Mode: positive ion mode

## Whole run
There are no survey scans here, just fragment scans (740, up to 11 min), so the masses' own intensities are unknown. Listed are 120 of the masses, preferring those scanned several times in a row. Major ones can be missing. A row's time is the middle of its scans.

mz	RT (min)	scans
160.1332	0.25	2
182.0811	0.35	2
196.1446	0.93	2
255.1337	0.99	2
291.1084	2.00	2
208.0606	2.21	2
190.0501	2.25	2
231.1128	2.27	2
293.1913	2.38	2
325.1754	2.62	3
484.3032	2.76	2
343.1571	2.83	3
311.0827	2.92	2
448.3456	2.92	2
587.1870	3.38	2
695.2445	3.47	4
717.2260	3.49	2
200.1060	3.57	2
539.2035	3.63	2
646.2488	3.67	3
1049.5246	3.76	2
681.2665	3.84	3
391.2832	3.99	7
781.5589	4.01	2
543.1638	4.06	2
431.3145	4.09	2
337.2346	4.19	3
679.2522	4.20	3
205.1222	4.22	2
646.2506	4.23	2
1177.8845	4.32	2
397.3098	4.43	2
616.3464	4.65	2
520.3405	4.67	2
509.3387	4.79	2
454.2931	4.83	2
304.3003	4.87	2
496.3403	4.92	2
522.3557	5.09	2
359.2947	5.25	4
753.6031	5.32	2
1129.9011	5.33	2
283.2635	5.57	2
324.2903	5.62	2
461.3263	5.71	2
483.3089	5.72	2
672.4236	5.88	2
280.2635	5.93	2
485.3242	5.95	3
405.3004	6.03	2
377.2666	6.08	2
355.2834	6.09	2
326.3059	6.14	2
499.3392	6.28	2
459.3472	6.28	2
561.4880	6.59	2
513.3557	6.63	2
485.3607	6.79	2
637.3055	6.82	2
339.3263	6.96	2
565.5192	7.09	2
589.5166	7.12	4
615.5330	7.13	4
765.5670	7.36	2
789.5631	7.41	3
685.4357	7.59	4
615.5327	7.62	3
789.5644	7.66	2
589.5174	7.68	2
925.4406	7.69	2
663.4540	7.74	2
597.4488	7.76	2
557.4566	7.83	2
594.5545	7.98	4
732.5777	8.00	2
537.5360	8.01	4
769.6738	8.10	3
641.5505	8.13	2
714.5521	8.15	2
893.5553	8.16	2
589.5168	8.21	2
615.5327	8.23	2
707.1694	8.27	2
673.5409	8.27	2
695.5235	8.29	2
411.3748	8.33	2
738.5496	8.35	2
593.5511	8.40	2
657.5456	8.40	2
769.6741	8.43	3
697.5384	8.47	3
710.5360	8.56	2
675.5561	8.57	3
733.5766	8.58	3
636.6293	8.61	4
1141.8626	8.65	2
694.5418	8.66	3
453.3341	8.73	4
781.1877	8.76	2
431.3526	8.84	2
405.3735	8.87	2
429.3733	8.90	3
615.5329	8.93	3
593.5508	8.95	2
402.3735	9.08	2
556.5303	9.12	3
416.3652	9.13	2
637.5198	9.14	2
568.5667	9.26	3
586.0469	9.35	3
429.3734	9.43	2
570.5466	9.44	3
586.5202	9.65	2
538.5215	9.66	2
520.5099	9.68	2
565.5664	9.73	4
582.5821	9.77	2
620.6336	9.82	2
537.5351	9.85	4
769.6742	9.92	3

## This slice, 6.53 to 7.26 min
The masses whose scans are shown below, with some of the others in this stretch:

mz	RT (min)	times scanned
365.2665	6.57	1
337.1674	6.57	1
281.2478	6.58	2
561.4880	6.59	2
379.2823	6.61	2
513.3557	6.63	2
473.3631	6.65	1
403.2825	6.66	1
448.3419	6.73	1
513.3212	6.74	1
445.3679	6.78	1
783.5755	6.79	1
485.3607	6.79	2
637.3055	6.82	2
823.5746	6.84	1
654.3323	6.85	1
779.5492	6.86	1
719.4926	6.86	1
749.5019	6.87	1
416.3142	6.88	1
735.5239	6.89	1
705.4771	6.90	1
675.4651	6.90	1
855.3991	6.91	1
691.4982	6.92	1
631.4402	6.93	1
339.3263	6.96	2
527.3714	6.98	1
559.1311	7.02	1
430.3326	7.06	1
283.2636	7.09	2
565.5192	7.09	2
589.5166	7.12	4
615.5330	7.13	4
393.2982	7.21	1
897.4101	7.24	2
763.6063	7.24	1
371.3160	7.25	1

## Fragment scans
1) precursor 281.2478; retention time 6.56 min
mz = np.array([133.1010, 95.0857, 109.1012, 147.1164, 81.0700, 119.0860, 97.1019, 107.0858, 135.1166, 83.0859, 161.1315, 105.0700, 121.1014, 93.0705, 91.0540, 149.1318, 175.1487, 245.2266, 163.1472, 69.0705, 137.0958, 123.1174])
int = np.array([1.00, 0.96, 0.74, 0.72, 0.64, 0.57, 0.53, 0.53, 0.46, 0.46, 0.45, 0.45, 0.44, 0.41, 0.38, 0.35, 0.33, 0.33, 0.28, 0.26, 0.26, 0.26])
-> Ion formula C18H33O2+; adduct and structure open. Confidence 1.00. Class: Fatty Acyls.
Fragment ions: 69.0705 C5H9+ | 81.0700 C6H9+ | 83.0859 C6H11+ (loss of C12H22O2) | 91.0540 C7H7+ | 93.0705 C7H9+ (loss of C11H24O2) | 95.0857 C7H11+ (loss of C11H22O2) | 97.1019 C7H13+ (loss of C11H20O2) | 105.0700 C8H9+ | 107.0858 C8H11+ (loss of C10H22O2) | 109.1012 C8H13+ (loss of C10H20O2) | 119.0860 C9H11+ | 121.1014 C9H13+ (loss of C9H20O2) | 123.1174 C9H15+ (loss of C9H18O2) | 133.1010 C10H13+ | 135.1166 C10H15+ (loss of C8H18O2) | 137.0958 C9H13O+ (loss of C9H20O) | 147.1164 C11H15+ | 149.1318 C11H17+ (loss of C7H16O2) | 163.1472 C12H19+ (loss of C6H14O2) | 245.2266 C18H29+ (loss of 2 H2O)

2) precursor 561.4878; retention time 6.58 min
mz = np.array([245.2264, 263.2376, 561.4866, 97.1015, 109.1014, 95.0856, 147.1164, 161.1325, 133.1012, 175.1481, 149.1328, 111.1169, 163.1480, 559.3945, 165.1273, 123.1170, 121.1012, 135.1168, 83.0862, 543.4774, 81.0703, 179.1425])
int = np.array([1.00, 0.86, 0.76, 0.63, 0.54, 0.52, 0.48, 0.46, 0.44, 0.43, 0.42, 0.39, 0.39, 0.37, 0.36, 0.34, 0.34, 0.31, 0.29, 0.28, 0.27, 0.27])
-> Ion formula C36H65O4+; adduct and structure open. Confidence 1.00. Class: Fatty Acyls.
Fragment ions: 81.0703 C6H9+ | 83.0862 C6H11+ | 95.0856 C7H11+ | 97.1015 C7H13+ | 109.1014 C8H13+ | 111.1169 C8H15+ | 121.1012 C9H13+ | 123.1170 C9H15+ | 133.1012 C10H13+ | 135.1168 C10H15+ | 147.1164 C11H15+ | 149.1328 C11H17+ | 161.1325 C12H17+ | 163.1480 C12H19+ | 165.1273 C11H17O+ | 175.1481 C13H19+ | 179.1425 C12H19O+ | 245.2264 C18H29+ | 263.2376 C18H31O+ | 543.4774 C36H63O3+ (loss of H2O) | 561.4866 C36H65O4+ precursor

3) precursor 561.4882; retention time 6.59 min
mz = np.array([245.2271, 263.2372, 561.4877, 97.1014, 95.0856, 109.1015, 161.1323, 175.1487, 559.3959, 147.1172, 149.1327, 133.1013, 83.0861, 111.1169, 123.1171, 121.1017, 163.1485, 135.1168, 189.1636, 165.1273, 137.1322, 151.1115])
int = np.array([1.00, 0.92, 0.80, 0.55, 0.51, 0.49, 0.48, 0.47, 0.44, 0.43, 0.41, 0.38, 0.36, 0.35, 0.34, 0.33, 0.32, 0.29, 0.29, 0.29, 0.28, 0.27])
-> Ion formula C36H65O4+; adduct and structure open. Confidence 1.00. Class: Fatty Acyls.
Fragment ions: 83.0861 C6H11+ | 95.0856 C7H11+ | 97.1014 C7H13+ | 109.1015 C8H13+ | 111.1169 C8H15+ | 121.1017 C9H13+ | 123.1171 C9H15+ | 133.1013 C10H13+ | 135.1168 C10H15+ | 137.1322 C10H17+ | 147.1172 C11H15+ | 149.1327 C11H17+ | 151.1115 C10H15O+ | 161.1323 C12H17+ | 163.1485 C12H19+ | 165.1273 C11H17O+ | 175.1487 C13H19+ | 189.1636 C14H21+ | 245.2271 C18H29+ | 263.2372 C18H31O+ | 561.4877 C36H65O4+ precursor

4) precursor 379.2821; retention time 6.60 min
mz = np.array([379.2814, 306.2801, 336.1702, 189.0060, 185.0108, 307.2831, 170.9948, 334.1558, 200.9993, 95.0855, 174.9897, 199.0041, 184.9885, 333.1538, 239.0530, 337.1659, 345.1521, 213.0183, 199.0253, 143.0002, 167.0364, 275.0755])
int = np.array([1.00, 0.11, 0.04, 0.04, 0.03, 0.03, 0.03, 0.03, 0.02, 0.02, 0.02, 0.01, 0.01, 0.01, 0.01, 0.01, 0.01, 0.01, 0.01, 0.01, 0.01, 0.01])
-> Low-mass fragments fit 95.0855 C7H11+. No confident formula. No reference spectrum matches.

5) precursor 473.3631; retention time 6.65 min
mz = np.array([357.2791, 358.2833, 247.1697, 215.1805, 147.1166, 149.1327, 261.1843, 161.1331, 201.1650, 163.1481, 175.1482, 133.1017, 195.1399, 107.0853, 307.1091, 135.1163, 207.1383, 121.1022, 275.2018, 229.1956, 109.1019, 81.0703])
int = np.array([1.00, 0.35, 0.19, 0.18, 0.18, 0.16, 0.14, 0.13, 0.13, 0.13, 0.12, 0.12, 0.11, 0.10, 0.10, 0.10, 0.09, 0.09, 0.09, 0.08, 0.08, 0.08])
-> Ion formula C30H49O4+; adduct and structure open. Confidence 0.99. Class: Steroids and steroid derivatives.
Fragment ions: 81.0703 C6H9+ | 107.0853 C8H11+ | 109.1019 C8H13+ | 121.1022 C9H13+ | 133.1017 C10H13+ | 135.1163 C10H15+ | 147.1166 C11H15+ | 149.1327 C11H17+ | 161.1331 C12H17+ | 163.1481 C12H19+ | 175.1482 C13H19+ | 201.1650 C15H21+ | 207.1383 C13H19O2+ | 215.1805 C16H23+ | 229.1956 C17H25+ | 247.1697 C16H23O2+ | 261.1843 C17H25O2+ | 275.2018 C18H27O2+ (loss of C12H22O2) | 357.2791 C24H37O2+ (loss of C6H12O2)

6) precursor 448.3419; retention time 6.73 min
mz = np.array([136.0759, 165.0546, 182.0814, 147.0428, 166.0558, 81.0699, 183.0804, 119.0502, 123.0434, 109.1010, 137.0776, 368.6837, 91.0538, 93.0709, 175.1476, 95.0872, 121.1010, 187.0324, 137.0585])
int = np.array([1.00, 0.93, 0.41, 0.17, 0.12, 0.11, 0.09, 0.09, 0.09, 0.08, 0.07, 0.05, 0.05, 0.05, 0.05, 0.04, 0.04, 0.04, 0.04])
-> Level 2: C27H45NO4 | [M+H]+ | CCCCCCCCCCCCCCCCCC(=O)NC(Cc1ccc(O)cc1)C(=O)O Chain, branch and double-bond positions are not determined.
Fragment ions: 91.0538 C7H7+ | 109.1010 C8H13+ | 123.0434 C7H7O2+ | 136.0759 C8H10NO+ | 165.0546 C9H9O3+ | 182.0814 C9H12NO3+ | 183.0804 C13H11O+

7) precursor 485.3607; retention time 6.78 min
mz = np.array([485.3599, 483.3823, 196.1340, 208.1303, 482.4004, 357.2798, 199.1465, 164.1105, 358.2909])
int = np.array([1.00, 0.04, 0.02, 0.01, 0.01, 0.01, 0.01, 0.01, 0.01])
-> Ion formula C29H50NaO4+; adduct and structure open. Another ion of the same compound would help confirm this.

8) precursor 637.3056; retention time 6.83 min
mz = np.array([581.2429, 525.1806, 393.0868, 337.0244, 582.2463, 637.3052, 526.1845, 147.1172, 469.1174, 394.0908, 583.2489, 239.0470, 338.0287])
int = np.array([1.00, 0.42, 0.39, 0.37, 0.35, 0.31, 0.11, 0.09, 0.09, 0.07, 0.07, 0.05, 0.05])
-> Ion formula probably C33H51O8P2+. Confidence 0.58.
Fragment ions: 147.1172 C11H15+ | 239.0470 C11H12O4P+ | 393.0868 C15H23O8P2+ | 469.1174 C21H27O8P2+ (loss of C12H24) | 525.1806 C25H35O8P2+ (loss of C8H16) | 581.2429 C29H43O8P2+ (loss of C4H8) | 637.3052 C33H51O8P2+ precursor
Ranked candidates for C33H50O8P2 [M+H]+: CC(C)(C)c1ccc(OP2(=O)OCC3(CO2)COP(=O)(Oc2ccc(C(C)(C)C)cc2C(C)(C)C)OC3)c(C(C)(C)C)c1 (0.47) | other (0.53)

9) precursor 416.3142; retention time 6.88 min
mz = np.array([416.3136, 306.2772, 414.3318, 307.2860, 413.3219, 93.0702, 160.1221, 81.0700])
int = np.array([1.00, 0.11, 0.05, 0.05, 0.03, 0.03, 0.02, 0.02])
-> Low-mass fragments fit 93.0702 C7H9+, 81.0700 C6H9+. No confident formula. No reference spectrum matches.

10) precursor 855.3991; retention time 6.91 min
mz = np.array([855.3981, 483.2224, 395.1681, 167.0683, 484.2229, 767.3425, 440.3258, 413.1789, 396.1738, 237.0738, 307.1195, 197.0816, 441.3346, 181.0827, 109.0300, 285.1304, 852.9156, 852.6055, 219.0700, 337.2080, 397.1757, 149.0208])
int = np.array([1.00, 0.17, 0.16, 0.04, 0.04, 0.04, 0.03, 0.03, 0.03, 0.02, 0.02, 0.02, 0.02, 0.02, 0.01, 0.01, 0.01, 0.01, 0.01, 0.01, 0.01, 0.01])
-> C40H64NaO18+; most likely C40H64O18 as [M+Na]+. No structure assigned. Confidence 0.86. Class: Organooxygen compounds.
Fragment ions: 149.0208 C6H6NaO3+ | 167.0683 C7H12NaO3+ | 181.0827 C8H14NaO3+ | 197.0816 C10H13O4+ | 237.0738 C10H14NaO5+ | 285.1304 C12H22NaO6+ | 307.1195 C16H19O6+ | 767.3425 C36H56NaO16+ (loss of C4H8O2) | 855.3981 C40H64NaO18+ precursor
Ranked candidates for C40H64O18 [M+Na]+: CC(C)C(=O)OCC1OC(COC(=O)C(C)C)(OC2OC(CO)C(OC(=O)C(C)C)C(OC(=O)C(C)C)C2OC(=O)C(C)C)C(OC(=O)C(C)C)C1OC(=O)C(C)C (0.22) | CC(C)C(=O)OCC1OC(OC2(COC(=O)C(C)C)OC(COC(=O)C(C)C)C(OC(=O)C(C)C)C2OC(=O)C(C)C)C(OC(=O)C(C)C)C(O)C1OC(=O)C(C)C (0.15) | CC(C)C(=O)OCC1OC(OC2(COC(=O)C(C)C)OC(CO)C(OC(=O)C(C)C)C2OC(=O)C(C)C)C(OC(=O)C(C)C)C(OC(=O)C(C)C)C1OC(=O)C(C)C (in silico) (0.05) | other (0.58)

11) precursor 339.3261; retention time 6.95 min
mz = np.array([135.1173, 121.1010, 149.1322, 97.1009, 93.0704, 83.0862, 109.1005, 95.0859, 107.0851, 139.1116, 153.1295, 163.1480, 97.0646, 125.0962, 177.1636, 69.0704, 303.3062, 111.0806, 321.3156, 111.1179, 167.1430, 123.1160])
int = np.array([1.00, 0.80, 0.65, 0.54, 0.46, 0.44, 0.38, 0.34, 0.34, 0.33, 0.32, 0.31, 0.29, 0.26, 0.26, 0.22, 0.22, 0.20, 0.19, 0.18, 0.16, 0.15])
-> Tentatively the lipid FA 18:1 ester of butanol (C22H42O2, [M+H]+). Confidence 0.63.
Fragment ions: 69.0704 C5H9+ | 83.0862 C6H11+ | 93.0704 C7H9+ | 95.0859 C7H11+ | 97.0646 C6H9O+ | 97.1009 C7H13+ | 107.0851 C8H11+ | 109.1005 C8H13+ | 111.0806 C7H11O+ | 121.1010 C9H13+ | 123.1160 C9H15+ | 125.0962 C8H13O+ | 135.1173 C10H15+ | 139.1116 C9H15O+ | 149.1322 C11H17+ | 163.1480 C12H19+ | 167.1430 C11H19O+ (loss of C11H24O) | 177.1636 C13H21+ | 303.3062 C22H39+ (loss of 2 H2O) | 321.3156 C22H41O+ (loss of H2O)

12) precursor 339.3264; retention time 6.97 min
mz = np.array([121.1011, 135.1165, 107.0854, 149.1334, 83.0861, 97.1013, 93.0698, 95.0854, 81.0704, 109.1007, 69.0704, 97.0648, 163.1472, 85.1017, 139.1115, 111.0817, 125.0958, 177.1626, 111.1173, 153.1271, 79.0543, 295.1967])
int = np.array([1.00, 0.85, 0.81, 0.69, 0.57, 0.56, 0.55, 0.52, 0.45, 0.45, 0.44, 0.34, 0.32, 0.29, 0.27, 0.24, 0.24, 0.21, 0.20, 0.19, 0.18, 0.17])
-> C22H43O2+; most likely C22H42O2 as [M+H]+. No structure assigned. Confidence 0.74.
Fragment ions: 69.0704 C5H9+ | 79.0543 C6H7+ | 81.0704 C6H9+ | 83.0861 C6H11+ | 85.1017 C6H13+ | 93.0698 C7H9+ | 95.0854 C7H11+ | 97.0648 C6H9O+ | 97.1013 C7H13+ | 107.0854 C8H11+ | 109.1007 C8H13+ | 111.1173 C8H15+ | 121.1011 C9H13+ | 125.0958 C8H13O+ | 135.1165 C10H15+ | 139.1115 C9H15O+ | 149.1334 C11H17+ | 153.1271 C10H17O+ (loss of C12H26O) | 163.1472 C12H19+ | 177.1626 C13H21+

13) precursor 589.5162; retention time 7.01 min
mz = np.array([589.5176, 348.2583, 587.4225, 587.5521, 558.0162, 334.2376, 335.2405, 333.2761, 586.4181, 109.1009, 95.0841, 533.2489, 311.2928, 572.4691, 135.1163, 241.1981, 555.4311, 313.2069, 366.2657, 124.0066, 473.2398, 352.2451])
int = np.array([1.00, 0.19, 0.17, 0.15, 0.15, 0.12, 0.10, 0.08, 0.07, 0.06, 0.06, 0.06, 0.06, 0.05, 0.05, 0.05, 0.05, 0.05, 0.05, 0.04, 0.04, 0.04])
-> Low-mass fragments fit 135.1163 C10H15+, 109.1009 C8H13+. No confident formula. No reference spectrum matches.

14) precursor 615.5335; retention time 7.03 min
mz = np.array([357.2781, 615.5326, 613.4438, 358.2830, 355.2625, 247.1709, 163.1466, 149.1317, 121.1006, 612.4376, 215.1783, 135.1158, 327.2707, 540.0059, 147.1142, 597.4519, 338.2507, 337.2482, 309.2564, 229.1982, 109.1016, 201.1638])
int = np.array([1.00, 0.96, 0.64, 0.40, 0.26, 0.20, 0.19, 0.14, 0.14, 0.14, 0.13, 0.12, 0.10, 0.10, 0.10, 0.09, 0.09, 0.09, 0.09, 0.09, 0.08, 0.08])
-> Ion formula probably C40H71O4+.

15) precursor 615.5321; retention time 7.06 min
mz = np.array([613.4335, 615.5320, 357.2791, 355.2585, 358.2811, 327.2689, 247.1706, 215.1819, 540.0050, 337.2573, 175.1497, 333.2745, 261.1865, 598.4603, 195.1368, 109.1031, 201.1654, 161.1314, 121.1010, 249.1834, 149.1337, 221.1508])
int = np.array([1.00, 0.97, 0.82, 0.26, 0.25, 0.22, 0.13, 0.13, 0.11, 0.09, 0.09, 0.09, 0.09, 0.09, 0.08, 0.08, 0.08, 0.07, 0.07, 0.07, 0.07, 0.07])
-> Low-mass fragments fit 121.1010 C9H13+. No confident formula. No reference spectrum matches.

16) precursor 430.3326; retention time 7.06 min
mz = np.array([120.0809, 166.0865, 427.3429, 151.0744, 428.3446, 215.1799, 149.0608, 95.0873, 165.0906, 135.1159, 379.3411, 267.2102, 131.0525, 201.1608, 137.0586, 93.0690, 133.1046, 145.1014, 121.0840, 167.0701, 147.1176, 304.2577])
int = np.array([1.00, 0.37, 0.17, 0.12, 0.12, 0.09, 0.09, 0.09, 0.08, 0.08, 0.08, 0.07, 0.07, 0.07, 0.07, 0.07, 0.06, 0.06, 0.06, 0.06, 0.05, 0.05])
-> C27H44NO3+; most likely C27H43NO3 as [M+H]+. No structure assigned. This scan alone may not settle the call. Confidence 0.76.
Fragment ions: 93.0690 C7H9+ | 120.0809 C8H10N+ | 135.1159 C10H15+ | 137.0586 C8H9O2+ | 145.1014 C11H13+ | 147.1176 C11H15+ | 151.0744 C9H11O2+ | 165.0906 C10H13O2+ | 166.0865 C9H12NO2+ | 167.0701 C9H11O3+ | 215.1799 C16H23+ | 267.2102 C20H27+ (loss of C7H17NO3)

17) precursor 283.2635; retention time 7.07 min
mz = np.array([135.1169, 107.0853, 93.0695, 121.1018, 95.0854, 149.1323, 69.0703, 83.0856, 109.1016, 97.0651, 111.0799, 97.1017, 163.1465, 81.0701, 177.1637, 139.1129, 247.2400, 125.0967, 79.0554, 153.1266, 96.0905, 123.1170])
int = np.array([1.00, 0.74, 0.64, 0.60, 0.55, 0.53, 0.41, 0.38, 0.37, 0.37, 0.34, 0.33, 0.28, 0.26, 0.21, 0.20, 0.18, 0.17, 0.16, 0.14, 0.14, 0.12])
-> C18H35O2+; most likely C18H34O2 as [M+H]+. No structure assigned. Confidence 0.86.
Fragment ions: 69.0703 C5H9+ | 81.0701 C6H9+ | 83.0856 C6H11+ | 93.0695 C7H9+ | 95.0854 C7H11+ (loss of C11H24O2) | 97.0651 C6H9O+ (loss of C12H26O) | 97.1017 C7H13+ (loss of C11H22O2) | 107.0853 C8H11+ | 109.1016 C8H13+ (loss of C10H22O2) | 111.0799 C7H11O+ (loss of C11H24O) | 121.1018 C9H13+ | 123.1170 C9H15+ (loss of C9H20O2) | 125.0967 C8H13O+ (loss of C10H22O) | 135.1169 C10H15+ | 149.1323 C11H17+ | 153.1266 C10H17O+ (loss of C8H18O)

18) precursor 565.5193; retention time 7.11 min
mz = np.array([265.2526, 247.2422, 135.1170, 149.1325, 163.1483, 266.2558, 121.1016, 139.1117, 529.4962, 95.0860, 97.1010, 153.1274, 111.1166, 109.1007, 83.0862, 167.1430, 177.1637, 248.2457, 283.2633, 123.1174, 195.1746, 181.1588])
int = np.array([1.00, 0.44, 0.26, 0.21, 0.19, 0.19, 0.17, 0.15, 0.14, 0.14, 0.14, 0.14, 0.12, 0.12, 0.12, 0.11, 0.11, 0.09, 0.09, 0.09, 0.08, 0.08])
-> Elutes with scan 17, and the two masses fit one molecule, C18H34O2, as [M+H]+ there and [2M+H]+ here. So this ion is probably C36H69O4+.
Fragment ions: 83.0862 C6H11+ | 95.0860 C7H11+ | 97.1010 C7H13+ | 109.1007 C8H13+ | 111.1166 C8H15+ | 121.1016 C9H13+ | 123.1174 C9H15+ | 135.1170 C10H15+ | 139.1117 C9H15O+ | 149.1325 C11H17+ | 153.1274 C10H17O+ | 163.1483 C12H19+ | 167.1430 C11H19O+ | 177.1637 C13H21+ | 181.1588 C12H21O+ | 195.1746 C13H23O+ | 247.2422 C18H31+ | 265.2526 C18H33O+ | 283.2633 C18H35O2+ | 529.4962 C36H65O2+ (loss of 2 H2O)

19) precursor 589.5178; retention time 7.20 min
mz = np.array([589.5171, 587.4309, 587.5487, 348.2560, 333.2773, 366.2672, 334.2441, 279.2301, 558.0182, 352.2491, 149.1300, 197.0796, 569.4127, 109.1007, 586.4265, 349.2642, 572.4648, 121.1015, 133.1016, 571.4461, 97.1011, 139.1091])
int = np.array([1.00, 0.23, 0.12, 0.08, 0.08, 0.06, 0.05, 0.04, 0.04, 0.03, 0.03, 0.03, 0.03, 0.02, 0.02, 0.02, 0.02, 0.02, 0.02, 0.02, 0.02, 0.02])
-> Low-mass fragments fit 133.1016 C10H13+, 121.1015 C9H13+, 109.1007 C8H13+, 97.1011 C7H13+. No confident formula. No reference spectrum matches.

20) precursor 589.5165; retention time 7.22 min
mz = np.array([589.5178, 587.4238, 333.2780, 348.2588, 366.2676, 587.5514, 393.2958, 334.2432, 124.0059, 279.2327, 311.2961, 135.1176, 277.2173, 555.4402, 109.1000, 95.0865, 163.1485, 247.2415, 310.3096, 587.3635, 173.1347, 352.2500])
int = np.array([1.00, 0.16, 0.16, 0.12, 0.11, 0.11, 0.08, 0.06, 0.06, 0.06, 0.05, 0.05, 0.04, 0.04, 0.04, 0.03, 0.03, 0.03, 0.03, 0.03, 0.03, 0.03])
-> Low-mass fragments fit 163.1485 C12H19+, 135.1176 C10H15+, 95.0865 C7H11+. No confident formula. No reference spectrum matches.

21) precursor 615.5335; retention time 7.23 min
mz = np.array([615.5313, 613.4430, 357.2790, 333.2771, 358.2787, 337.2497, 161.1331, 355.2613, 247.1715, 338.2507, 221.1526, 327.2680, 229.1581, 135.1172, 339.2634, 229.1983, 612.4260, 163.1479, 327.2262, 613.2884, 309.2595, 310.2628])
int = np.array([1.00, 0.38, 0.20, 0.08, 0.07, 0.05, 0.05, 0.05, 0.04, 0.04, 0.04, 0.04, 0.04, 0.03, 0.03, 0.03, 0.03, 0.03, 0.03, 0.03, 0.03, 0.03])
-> Ion formula probably C40H71O4+.

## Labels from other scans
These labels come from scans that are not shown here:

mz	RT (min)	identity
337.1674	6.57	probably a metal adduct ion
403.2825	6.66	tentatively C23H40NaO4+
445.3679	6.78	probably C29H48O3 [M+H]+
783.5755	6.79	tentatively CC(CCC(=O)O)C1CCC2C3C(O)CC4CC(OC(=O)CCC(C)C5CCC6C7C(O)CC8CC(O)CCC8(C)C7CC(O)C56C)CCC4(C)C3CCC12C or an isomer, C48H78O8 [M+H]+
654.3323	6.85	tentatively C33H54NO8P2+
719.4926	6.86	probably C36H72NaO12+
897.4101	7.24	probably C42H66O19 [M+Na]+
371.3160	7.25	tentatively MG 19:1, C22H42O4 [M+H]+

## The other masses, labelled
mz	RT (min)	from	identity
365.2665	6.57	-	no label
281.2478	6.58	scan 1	C18H33O2+
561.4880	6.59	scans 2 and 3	C36H65O4+
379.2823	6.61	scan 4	no label
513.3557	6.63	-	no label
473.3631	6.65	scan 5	C30H49O4+
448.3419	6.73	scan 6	putatively CCCCCCCCCCCCCCCCCC(=O)NC(Cc1ccc(O)cc1)C(=O)O or an isomer, C27H45NO4 [M+H]+
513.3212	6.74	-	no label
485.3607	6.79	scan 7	probably C29H50NaO4+
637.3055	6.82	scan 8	tentatively C33H51O8P2+
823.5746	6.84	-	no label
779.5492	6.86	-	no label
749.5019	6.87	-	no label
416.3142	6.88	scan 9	no label
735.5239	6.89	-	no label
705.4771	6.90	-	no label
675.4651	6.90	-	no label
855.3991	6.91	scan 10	probably C40H64O18 [M+Na]+
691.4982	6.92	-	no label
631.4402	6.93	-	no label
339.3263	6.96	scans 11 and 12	tentatively FA 18:1 ester of butanol, C22H42O2 [M+H]+
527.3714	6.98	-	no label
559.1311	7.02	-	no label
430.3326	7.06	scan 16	probably C27H43NO3 [M+H]+
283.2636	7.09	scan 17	probably C18H34O2 [M+H]+
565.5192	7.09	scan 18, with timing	probably [2M+H]+ of the molecule that gives 283.2636 (C18H34O2)
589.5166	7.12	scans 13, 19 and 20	no label
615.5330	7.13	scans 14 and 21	tentatively C40H71O4+
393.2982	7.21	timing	probably [M+Na]+ of the molecule that gives 371.3160 (tentatively MG 19:1)
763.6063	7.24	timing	probably [2M+Na]+ of the molecule that gives 371.3160 (tentatively MG 19:1)

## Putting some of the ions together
- At 7.09 min, 2 masses probably come from one molecule, C18H34O2: 283.2636 [M+H]+ and 565.5192 [2M+H]+.
- At 7.25 min, 3 masses probably come from one molecule, tentatively MG 19:1 (C22H42O4): 371.3160 [M+H]+, 393.2982 [M+Na]+ and 763.6063 [2M+Na]+.